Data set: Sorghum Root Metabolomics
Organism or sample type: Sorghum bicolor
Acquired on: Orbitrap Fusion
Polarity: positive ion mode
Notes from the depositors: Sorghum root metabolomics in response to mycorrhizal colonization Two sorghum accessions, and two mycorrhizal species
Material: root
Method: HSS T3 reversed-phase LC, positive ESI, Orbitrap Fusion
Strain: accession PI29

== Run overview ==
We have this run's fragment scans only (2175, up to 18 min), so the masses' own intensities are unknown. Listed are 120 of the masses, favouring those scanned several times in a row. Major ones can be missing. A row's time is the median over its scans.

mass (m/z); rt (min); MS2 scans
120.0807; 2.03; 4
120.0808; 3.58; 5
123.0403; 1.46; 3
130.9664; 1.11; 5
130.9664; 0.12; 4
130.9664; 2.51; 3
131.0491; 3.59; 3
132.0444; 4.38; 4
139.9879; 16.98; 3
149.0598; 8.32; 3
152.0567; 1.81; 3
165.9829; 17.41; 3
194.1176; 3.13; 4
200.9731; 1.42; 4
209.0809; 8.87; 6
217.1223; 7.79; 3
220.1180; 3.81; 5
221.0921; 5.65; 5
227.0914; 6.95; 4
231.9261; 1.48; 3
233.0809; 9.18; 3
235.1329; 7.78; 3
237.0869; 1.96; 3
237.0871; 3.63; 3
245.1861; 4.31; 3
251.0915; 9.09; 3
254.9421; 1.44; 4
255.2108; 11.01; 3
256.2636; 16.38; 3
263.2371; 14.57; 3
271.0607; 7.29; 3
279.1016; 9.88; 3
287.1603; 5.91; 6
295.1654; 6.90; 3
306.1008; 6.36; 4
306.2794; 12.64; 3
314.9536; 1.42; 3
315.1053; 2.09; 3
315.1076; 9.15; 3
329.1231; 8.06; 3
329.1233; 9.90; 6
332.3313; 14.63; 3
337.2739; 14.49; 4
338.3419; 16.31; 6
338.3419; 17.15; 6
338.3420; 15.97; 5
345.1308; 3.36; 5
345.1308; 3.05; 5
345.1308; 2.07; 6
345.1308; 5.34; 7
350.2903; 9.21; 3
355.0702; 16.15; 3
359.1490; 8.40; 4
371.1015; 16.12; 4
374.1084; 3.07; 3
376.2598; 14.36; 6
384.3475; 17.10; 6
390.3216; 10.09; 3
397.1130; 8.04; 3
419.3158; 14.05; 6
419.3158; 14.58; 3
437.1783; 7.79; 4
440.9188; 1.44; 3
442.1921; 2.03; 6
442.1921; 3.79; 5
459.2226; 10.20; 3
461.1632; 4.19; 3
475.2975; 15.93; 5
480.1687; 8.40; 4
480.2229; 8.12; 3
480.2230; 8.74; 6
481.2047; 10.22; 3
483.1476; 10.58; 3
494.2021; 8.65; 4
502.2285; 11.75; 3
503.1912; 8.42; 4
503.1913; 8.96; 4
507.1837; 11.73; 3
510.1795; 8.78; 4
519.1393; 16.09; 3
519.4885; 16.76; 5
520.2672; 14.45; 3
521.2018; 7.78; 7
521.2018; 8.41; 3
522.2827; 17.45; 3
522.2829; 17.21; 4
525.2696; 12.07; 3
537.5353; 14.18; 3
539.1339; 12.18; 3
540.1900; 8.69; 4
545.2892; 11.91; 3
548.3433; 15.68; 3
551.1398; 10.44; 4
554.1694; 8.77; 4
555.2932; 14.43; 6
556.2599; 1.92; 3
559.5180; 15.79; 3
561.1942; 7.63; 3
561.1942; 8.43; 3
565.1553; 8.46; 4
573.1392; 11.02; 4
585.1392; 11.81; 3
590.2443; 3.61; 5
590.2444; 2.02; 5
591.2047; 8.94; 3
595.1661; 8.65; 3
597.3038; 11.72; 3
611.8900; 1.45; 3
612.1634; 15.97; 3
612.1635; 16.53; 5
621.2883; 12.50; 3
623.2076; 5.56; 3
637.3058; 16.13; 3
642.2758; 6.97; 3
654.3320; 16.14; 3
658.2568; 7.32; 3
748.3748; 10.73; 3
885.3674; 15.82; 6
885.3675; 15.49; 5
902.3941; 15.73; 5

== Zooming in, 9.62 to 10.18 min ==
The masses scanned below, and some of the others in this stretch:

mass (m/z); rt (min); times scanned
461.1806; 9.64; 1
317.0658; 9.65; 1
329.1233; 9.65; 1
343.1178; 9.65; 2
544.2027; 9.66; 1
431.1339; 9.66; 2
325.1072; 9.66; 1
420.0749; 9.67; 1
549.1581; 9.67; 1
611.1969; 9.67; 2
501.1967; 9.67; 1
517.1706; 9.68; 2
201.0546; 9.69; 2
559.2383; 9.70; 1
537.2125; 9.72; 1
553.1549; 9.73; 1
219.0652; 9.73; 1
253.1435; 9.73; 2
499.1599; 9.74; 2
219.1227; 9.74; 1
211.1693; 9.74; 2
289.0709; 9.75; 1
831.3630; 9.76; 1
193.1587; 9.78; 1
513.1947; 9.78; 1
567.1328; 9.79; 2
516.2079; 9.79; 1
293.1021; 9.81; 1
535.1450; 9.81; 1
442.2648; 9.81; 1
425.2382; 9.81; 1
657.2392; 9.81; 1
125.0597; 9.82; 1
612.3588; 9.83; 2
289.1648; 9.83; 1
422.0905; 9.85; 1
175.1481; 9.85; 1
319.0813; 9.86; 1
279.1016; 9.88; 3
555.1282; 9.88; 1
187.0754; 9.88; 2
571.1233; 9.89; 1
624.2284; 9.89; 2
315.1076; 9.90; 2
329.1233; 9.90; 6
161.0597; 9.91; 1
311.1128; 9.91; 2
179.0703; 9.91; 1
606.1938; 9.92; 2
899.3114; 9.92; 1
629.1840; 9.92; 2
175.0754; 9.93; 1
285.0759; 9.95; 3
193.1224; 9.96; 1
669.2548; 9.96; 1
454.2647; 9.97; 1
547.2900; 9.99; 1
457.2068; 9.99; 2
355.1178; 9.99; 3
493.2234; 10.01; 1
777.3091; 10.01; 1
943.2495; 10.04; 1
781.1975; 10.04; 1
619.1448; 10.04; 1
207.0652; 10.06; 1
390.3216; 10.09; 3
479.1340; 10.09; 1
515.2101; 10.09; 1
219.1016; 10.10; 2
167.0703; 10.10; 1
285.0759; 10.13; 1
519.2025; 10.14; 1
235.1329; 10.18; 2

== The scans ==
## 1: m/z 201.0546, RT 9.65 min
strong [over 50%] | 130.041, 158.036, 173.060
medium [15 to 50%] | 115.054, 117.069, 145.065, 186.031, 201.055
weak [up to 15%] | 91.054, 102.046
Ion formula C12H9O3+; adduct and structure open.
Fragment ions:
- 201.055 C12H9O3+ precursor
- 186.031 C11H6O3+•
- 173.060 C11H9O2+ (loss of CO)
- 158.036 C10H6O2+•
- 145.065 C10H9O+ (loss of C2O2)
- 130.041 C9H6O+•
- 117.069 C9H9+ (loss of C3O3)
- 115.054 C9H7+ (loss of C3H2O3)
- 102.046 C8H6+•

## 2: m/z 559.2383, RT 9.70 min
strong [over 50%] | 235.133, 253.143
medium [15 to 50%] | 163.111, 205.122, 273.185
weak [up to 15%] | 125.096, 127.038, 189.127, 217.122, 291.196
Ion formula C26H39O13+; adduct and structure open.
Fragment ions:
- 273.185 C18H25O2+
- 253.143 C14H21O4+
- 235.133 C14H19O3+
- 217.122 C14H17O2+
- 205.122 C13H17O2+
- 189.127 C13H17O+
- 163.111 C11H15O+
- 127.038 C6H7O3+
- 125.096 C8H13O+

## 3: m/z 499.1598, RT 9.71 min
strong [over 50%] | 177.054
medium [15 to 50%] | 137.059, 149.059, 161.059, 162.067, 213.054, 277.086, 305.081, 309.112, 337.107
Tentative composition C26H27O10+.
Fragment ions:
- 309.112 C19H17O4+
- 305.081 C19H13O4+
- 213.054 C13H9O3+
- 177.054 C10H9O3+
- 162.067 C10H10O2+•
- 161.059 C10H9O2+
- 149.059 C9H9O2+
- 137.059 C8H9O2+

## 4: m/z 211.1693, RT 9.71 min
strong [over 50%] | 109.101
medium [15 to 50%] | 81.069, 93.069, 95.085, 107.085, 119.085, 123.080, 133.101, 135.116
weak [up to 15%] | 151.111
Ion formula C13H23O2+; adduct and structure open.
Fragment ions:
- 151.111 C10H15O+ (loss of C3H8O)
- 135.116 C10H15+ (loss of C3H8O2)
- 133.101 C10H13+
- 123.080 C8H11O+ (loss of C5H12O)
- 109.101 C8H13+
- 107.085 C8H11+
- 95.085 C7H11+
- 93.069 C7H9+
- 81.069 C6H9+

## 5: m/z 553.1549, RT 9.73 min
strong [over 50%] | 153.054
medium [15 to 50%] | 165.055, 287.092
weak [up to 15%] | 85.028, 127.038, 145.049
Ion formula C25H29O14+; adduct and structure open. Class: Flavonoids.
Fragment ions:
- 165.055 C9H9O3+
- 153.054 C8H9O3+
- 127.038 C6H7O3+

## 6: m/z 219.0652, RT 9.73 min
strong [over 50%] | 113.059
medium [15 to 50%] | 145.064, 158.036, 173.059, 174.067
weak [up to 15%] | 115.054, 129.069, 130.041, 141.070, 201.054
C12H11O4+; most likely C12H10O4 as [M+H]+. No structure assigned.
Fragment ions:
- 201.054 C12H9O3+ (loss of H2O)
- 174.067 C11H10O2+•
- 173.059 C11H9O2+ (loss of CH2O2)
- 158.036 C10H6O2+•
- 145.064 C10H9O+ (loss of C2H2O3)
- 141.070 C11H9+ (loss of CH2O4)
- 129.069 C10H9+ (loss of C2H2O4)
- 115.054 C9H7+

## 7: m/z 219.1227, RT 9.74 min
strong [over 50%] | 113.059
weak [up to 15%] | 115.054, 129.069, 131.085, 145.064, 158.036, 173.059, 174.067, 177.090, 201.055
C10H19O5+; most likely C10H18O5 as [M+H]+. No structure assigned.
Fragment ions:
- 129.069 C10H9+
- 115.054 C9H7+
- 113.059 C6H9O2+
Candidates for C10H18O5 [M+H]+, with the chance of each:
- 2-[2-(2-hydroxyethoxy)ethoxy]ethyl 2-methylprop-2-enoate, C=C(C)C(=O)OCCOCCOCCO (9%)
- O=C(OCCOCCOCCO)C1CC1 (in silico) (5%)
- not listed (86%)

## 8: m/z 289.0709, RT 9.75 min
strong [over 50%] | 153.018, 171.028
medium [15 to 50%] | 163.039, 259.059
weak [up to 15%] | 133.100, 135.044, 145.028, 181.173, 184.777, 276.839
Ion formula C15H13O6+; adduct and structure open.
Fragment ions:
- 259.059 C14H11O5+ (loss of CH2O)
- 171.028 C7H7O5+
- 163.039 C9H7O3+
- 153.018 C7H5O4+
- 145.028 C9H5O2+
- 135.044 C8H7O2+

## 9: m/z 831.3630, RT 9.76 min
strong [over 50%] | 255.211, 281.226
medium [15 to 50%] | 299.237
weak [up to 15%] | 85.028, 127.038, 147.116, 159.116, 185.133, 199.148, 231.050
Fragments with one fitting formula: 159.116 C12H15+, 147.116 C11H15+, 127.038 C6H7O3+, 85.028 C4H5O2+. No confident formula. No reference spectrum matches.

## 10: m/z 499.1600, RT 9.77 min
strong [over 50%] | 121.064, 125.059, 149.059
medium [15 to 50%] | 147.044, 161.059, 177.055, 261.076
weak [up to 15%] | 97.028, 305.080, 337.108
Ion formula C26H27O10+; adduct and structure open. Another ion of the same compound would help confirm this.
Fragment ions:
- 305.080 C19H13O4+
- 261.076 C14H13O5+
- 177.055 C10H9O3+
- 161.059 C10H9O2+
- 149.059 C9H9O2+
- 147.044 C9H7O2+
- 125.059 C7H9O2+
- 121.064 C8H9O+
- 97.028 C5H5O2+

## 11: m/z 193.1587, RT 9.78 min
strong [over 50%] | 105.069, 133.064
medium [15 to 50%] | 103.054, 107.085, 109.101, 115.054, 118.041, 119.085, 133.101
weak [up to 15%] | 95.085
Ion formula C13H21O+; adduct and structure open.
Fragment ions:
- 133.101 C10H13+ (loss of C3H8O)
- 119.085 C9H11+ (loss of C4H10O)
- 109.101 C8H13+ (loss of C5H8O)
- 107.085 C8H11+ (loss of C5H10O)
- 105.069 C8H9+ (loss of C5H12O)
- 103.054 C8H7+
- 95.085 C7H11+ (loss of C6H10O)

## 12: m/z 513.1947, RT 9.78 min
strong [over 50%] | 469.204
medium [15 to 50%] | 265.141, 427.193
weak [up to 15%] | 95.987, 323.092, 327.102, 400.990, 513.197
C22H34NaO12+; most likely C22H34O12 as [M+Na]+. No structure assigned.

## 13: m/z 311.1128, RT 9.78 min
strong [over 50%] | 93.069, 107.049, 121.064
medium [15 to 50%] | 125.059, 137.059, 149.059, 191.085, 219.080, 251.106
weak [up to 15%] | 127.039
Tentative composition C15H19O7+.
Fragment ions:
- 149.059 C9H9O2+
- 137.059 C8H9O2+
- 127.039 C6H7O3+
- 125.059 C7H9O2+
- 121.064 C8H9O+
- 107.049 C7H7O+
- 93.069 C7H9+

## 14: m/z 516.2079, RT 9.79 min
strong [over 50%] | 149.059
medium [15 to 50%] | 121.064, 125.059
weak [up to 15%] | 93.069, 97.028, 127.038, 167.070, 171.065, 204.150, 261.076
C23H34NO12+; most likely C23H30O12 as [M+NH4]+. No structure assigned.
Fragment ions:
- 171.065 C8H11O4+
- 167.070 C9H11O3+
- 149.059 C9H9O2+
- 127.038 C6H7O3+
- 125.059 C7H9O2+
- 121.064 C8H9O+
- 97.028 C5H5O2+
- 93.069 C7H9+

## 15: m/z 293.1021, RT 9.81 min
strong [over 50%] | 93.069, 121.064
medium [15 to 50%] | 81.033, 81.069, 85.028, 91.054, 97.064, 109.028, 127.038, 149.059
C15H17O6+; most likely C15H16O6 as [M+H]+. No structure assigned.
Fragment ions:
- 149.059 C9H9O2+
- 127.038 C6H7O3+
- 121.064 C8H9O+
- 109.028 C6H5O2+
- 97.064 C6H9O+
- 93.069 C7H9+
- 91.054 C7H7+
- 85.028 C4H5O2+
- 81.069 C6H9+
- 81.033 C5H5O+
Candidates for C15H16O6 [M+H]+, with the chance of each:
- CCC(c1c(O)cc(C)oc1=O)c1c(O)cc(C)oc1=O (7%)
- CC(C)(c1c(O)cc(O)cc1O)c1c(O)cc(O)cc1O (3%)
- not listed (90%)

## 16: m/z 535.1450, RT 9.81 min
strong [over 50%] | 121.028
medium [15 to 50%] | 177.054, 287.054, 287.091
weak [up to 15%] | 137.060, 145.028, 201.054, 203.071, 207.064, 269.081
Tentative composition C25H27O13+.
Fragment ions:
- 287.091 C16H15O5+
- 287.054 C15H11O6+
- 269.081 C16H13O4+
- 207.064 C11H11O4+
- 201.054 C12H9O3+
- 177.054 C10H9O3+
- 145.028 C9H5O2+
- 137.060 C8H9O2+
- 121.028 C7H5O2+

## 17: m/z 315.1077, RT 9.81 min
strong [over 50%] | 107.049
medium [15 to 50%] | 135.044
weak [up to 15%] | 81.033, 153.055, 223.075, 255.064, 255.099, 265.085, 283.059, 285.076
Neutral losses: C6H10O5 to 153.055, C6H12O6 to 135.044. Tentative formulas, best first: C14H19O8+ 0.70. The first would be C14H18O8 as [M+H]+. Assuming C14H19O8+: fragment formulas: 153.055 C8H9O3+, 135.044 C8H7O2+, 107.049 C7H7O+, 81.033 C5H5O+. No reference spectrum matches.

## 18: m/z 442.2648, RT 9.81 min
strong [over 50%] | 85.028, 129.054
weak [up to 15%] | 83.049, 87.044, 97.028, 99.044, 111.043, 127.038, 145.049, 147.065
C19H40NO10+; most likely C19H36O10 as [M+NH4]+. No structure assigned. Class: Fatty Acyls.
Fragment ions:
- 147.065 C6H11O4+
- 145.049 C6H9O4+
- 129.054 C6H9O3+
- 127.038 C6H7O3+
- 111.043 C6H7O2+
- 97.028 C5H5O2+
- 85.028 C4H5O2+
- 83.049 C5H7O+

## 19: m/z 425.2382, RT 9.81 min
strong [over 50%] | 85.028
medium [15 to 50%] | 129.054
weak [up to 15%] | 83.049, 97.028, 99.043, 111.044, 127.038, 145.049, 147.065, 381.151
Comes out with scan 18, and the two masses fit one molecule, C19H36O10, as [M+NH4]+ there and [M+H]+ here. That would make the ion C19H37O10+.
Fragment ions:
- 147.065 C6H11O4+
- 145.049 C6H9O4+
- 129.054 C6H9O3+
- 127.038 C6H7O3+
- 111.044 C6H7O2+
- 97.028 C5H5O2+
- 85.028 C4H5O2+
- 83.049 C5H7O+

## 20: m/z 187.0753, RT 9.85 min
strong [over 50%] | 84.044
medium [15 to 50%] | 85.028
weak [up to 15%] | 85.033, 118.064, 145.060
Ion formula C12H11O2+; adduct and structure open. This scan alone may not settle the call. Much of the strong signal is not assigned to this ion.

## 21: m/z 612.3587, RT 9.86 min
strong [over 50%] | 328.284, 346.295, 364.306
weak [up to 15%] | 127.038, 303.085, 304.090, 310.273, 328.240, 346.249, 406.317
C28H54NO13+; most likely C28H53NO13 as [M+H]+. No structure assigned.
Fragment ions:
- 346.295 C19H40NO4+
- 328.284 C19H38NO3+
- 310.273 C19H36NO2+
- 303.085 C16H15O6+
- 127.038 C6H7O3+

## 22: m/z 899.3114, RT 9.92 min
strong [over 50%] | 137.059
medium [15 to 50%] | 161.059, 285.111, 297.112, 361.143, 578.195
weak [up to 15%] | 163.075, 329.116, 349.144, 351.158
Fragments with one fitting formula: 137.059 C8H9O2+. No confident formula. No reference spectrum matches.

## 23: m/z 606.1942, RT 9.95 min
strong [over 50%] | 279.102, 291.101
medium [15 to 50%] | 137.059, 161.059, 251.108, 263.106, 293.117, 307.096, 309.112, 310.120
Fragments with one fitting formula: 137.059 C8H9O2+. No confident formula. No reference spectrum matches.

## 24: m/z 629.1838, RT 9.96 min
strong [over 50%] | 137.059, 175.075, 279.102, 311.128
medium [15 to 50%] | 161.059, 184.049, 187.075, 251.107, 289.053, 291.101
C29H34NaO14+; most likely C29H34O14 as [M+Na]+. No structure assigned.
Fragment ions:
- 291.101 C19H15O3+
- 289.053 C9H14NaO9+
- 251.107 C17H15O2+
- 187.075 C12H11O2+
- 184.049 C10H9NaO2+•
- 175.075 C11H11O2+
- 161.059 C10H9O2+
- 137.059 C8H9O2+
Candidates for C29H34O14 [M+Na]+, with the chance of each:
- COc1cc(C2Oc3c(OC)cc(C=CCOC4OC(COC(=O)CC(=O)O)C(O)C(O)C4O)cc3C2CO)ccc1O (in silico) (14%)
- not listed (86%)

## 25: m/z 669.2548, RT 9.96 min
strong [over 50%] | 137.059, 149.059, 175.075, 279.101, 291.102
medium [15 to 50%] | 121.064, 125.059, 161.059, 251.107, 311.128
Tentative composition C35H41O13+.
Fragment ions:
- 279.101 C18H15O3+
- 251.107 C17H15O2+
- 175.075 C11H11O2+
- 161.059 C10H9O2+
- 149.059 C9H9O2+
- 137.059 C8H9O2+
- 125.059 C7H9O2+
- 121.064 C8H9O+

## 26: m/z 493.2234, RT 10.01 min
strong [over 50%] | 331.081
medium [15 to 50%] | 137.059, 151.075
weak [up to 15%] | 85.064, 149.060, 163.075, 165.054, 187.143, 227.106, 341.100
Fragments with one fitting formula: 137.059 C8H9O2+, 85.064 C5H9O+. No confident formula. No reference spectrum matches.

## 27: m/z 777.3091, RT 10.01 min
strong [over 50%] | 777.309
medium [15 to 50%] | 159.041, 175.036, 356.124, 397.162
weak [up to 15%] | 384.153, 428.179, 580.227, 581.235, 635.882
C40H50NaO14+; most likely C40H50O14 as [M+Na]+. No structure assigned. Class: Dibenzylbutane lignans.
Fragment ions:
- 777.309 C40H50NaO14+ precursor
- 428.179 C22H29NaO7+•
- 397.162 C23H25O6+
- 384.153 C20H25NaO6+•
- 356.124 C20H20O6+•
- 175.036 C8H8NaO3+
- 159.041 C8H8NaO2+
Candidates for C40H50O14 [M+Na]+, with the chance of each:
- COc1cc(C(O)C(CO)Oc2ccc(CC(CO)C(CO)Cc3ccc(OC(CO)C(O)c4ccc(O)c(OC)c4)c(OC)c3)cc2OC)ccc1O (45%)
- COc1cc(C(O)C(CO)Oc2c(OC)cc(C(C)C(C)c3cc(OC)c(OC(CO)C(O)c4ccc(O)c(OC)c4)c(OC)c3)cc2OC)ccc1O (in silico) (3%)
- not listed (52%)

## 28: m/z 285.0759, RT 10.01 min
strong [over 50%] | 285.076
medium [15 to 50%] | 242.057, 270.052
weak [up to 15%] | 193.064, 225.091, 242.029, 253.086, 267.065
[M+H]+ of C16H12O5; a weak lead is Acacetin, COc1ccc(-c2cc(=O)c3c(O)cc(O)cc3o2)cc1 or something close to it.
Fragment ions:
- 285.076 C16H13O5+ precursor
- 270.052 C15H10O5+•
- 242.057 C14H10O4+•
Candidates for C16H12O5 [M+H]+, with the chance of each:
- Acacetin, COc1ccc(-c2cc(=O)c3c(O)cc(O)cc3o2)cc1 (21%)
- Genkwanin, COc1cc(O)c2c(=O)cc(-c3ccc(O)cc3)oc2c1 (8%)
- not listed (71%)

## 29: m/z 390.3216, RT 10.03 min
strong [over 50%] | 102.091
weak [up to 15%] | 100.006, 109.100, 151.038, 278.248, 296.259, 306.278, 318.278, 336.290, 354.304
C21H44NO5+; most likely C21H43NO5 as [M+H]+. No structure assigned.
Fragment ions:
- 318.278 C21H36NO+
- 306.278 C20H36NO+
- 109.100 C8H13+
- 102.091 C5H12NO+

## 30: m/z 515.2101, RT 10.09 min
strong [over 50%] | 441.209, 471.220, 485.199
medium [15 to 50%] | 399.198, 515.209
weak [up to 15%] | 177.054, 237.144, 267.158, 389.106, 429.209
Tentative composition C22H36NaO12+.
Fragment ions:
- 515.209 C22H36NaO12+ precursor
- 485.199 C21H34NaO11+ (loss of CH2O)
- 471.220 C21H36NaO10+ (loss of CO2)
- 429.209 C21H33O9+ (loss of CH3NaO3)
- 399.198 C18H32NaO8+
- 389.106 C16H21O11+
- 267.158 C15H23O4+
- 177.054 C10H9O3+

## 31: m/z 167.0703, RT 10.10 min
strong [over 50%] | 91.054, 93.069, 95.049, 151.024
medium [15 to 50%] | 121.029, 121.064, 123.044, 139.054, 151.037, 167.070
C9H11O3+; most likely C9H10O3 as [M+H]+. No structure assigned.
Fragment ions:
- 167.070 C9H11O3+ precursor
- 123.044 C7H7O2+ (loss of C2H4O)
- 121.064 C8H9O+ (loss of CH2O2)
- 121.029 C7H5O2+ (loss of C2H6O)
- 95.049 C6H7O+ (loss of C3H4O2)
- 93.069 C7H9+ (loss of C2H2O3)
- 91.054 C7H7+ (loss of C2H4O3)
Candidates for C9H10O3 [M+H]+, with the chance of each:
- 2-(4-methylphenoxy)acetic acid, Cc1ccc(OCC(=O)O)cc1 (27%)
- (2-Methylphenoxy)acetic acid, Cc1ccccc1OCC(=O)O (6%)
- not listed (67%)

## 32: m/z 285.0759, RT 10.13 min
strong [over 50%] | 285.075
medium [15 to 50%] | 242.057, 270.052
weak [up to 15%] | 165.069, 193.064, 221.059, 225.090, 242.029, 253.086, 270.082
[M+H]+ of C16H12O5; a weak lead is Acacetin, COc1ccc(-c2cc(=O)c3c(O)cc(O)cc3o2)cc1 or something close to it.
Fragment ions:
- 285.075 C16H13O5+ precursor
- 270.052 C15H10O5+•
- 242.057 C14H10O4+•
- 221.059 C15H9O2+ (loss of CH2O2 + H2O)
- 193.064 C14H9O+ (loss of C2H4O4)
Candidates for C16H12O5 [M+H]+, with the chance of each:
- Acacetin, COc1ccc(-c2cc(=O)c3c(O)cc(O)cc3o2)cc1 (21%)
- Genkwanin, COc1cc(O)c2c(=O)cc(-c3ccc(O)cc3)oc2c1 (8%)
- not listed (71%)

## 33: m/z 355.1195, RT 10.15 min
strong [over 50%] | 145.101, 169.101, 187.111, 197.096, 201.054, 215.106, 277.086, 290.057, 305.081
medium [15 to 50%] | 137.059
Fragments with one fitting formula: 169.101 C13H13+, 145.101 C11H13+, 137.059 C8H9O2+. No confident formula. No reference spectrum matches.

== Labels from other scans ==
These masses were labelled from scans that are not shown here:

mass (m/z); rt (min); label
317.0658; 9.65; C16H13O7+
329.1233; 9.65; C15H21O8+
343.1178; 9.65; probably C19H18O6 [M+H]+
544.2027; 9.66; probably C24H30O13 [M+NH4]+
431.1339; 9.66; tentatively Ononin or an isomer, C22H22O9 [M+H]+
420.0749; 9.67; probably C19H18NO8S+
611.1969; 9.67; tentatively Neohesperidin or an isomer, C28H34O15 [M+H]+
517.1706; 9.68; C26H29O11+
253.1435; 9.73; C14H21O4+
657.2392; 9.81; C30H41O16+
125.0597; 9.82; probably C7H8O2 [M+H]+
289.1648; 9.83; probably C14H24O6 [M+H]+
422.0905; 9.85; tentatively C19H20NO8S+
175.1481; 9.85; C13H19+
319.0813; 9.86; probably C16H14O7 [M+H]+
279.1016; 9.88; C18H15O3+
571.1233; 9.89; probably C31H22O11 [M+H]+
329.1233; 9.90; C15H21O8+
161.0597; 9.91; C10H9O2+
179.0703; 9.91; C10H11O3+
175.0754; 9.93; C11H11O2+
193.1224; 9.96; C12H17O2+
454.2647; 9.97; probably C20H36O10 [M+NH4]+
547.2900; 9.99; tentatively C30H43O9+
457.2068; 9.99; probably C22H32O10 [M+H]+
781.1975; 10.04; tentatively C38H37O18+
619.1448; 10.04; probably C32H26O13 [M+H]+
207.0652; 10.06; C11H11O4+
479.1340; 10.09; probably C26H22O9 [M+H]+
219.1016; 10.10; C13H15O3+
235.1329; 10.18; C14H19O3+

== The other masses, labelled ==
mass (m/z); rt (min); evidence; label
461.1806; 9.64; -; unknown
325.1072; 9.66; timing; probably [M+H-H2O]+ of the molecule that gives 343.1178 (C19H18O6)
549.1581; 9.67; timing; probably [M+Na]+ of the molecule that gives 544.2027 (C24H30O13)
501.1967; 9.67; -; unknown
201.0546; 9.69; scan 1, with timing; probably [M+H-H2O]+ of the molecule that gives 219.0652 (C12H10O4)
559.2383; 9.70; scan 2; C26H39O13+
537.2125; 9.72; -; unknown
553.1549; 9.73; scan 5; C25H29O14+
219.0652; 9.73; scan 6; probably C12H10O4 [M+H]+
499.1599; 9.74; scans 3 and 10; tentatively C26H27O10+
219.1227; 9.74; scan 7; probably C10H18O5 [M+H]+
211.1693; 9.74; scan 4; C13H23O2+
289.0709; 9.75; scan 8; C15H13O6+
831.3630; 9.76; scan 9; unknown
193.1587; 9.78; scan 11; C13H21O+
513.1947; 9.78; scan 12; probably C22H34O12 [M+Na]+
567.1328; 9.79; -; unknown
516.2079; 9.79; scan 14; probably C23H30O12 [M+NH4]+
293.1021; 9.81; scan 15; probably C15H16O6 [M+H]+
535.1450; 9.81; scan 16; tentatively C25H27O13+
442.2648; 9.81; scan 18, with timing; probably [M+NH4]+ of the molecule that gives 425.2382 (C19H36O10)
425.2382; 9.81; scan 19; probably C19H36O10 [M+H]+
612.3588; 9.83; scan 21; probably C28H53NO13 [M+H]+
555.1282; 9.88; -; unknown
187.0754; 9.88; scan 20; probably C12H11O2+ (the spectrum may be mixed)
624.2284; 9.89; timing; probably [M+NH4]+ of the molecule that gives 629.1840 (C29H34O14)
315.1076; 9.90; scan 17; unknown
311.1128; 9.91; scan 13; tentatively C15H19O7+
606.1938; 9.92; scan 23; unknown
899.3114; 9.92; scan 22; unknown
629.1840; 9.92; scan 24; probably C29H34O14 [M+Na]+
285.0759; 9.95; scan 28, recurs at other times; tentatively Acacetin or an isomer, C16H12O5 [M+H]+ (perhaps background, or a peak's tail)
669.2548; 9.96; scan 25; tentatively C35H41O13+
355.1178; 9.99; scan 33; unknown
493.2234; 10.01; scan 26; unknown
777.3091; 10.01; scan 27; probably C40H50O14 [M+Na]+
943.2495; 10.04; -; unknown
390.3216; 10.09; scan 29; probably C21H43NO5 [M+H]+
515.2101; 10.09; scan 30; tentatively C22H36NaO12+
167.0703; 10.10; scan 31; probably C9H10O3 [M+H]+
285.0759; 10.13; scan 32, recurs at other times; tentatively Acacetin or an isomer, C16H12O5 [M+H]+ (perhaps background, or a peak's tail)
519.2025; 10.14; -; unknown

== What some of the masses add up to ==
- At 9.65 min, 2 masses probably come from one molecule, C19H18O6: 343.1178 [M+H]+ and 325.1072 [M+H-H2O]+.
- At 9.66 min, 2 masses probably come from one molecule, C24H30O13: 544.2027 [M+NH4]+ and 549.1581 [M+Na]+.
- At 9.73 min, 2 masses probably come from one molecule, C12H10O4: 219.0652 [M+H]+ and 201.0546 [M+H-H2O]+.
- At 9.81 min, 2 masses probably come from one molecule, C19H36O10: 425.2382 [M+H]+ and 442.2648 [M+NH4]+.
- At 9.92 min, 2 masses probably come from one molecule, C29H34O14: 629.1840 [M+Na]+ and 624.2284 [M+NH4]+.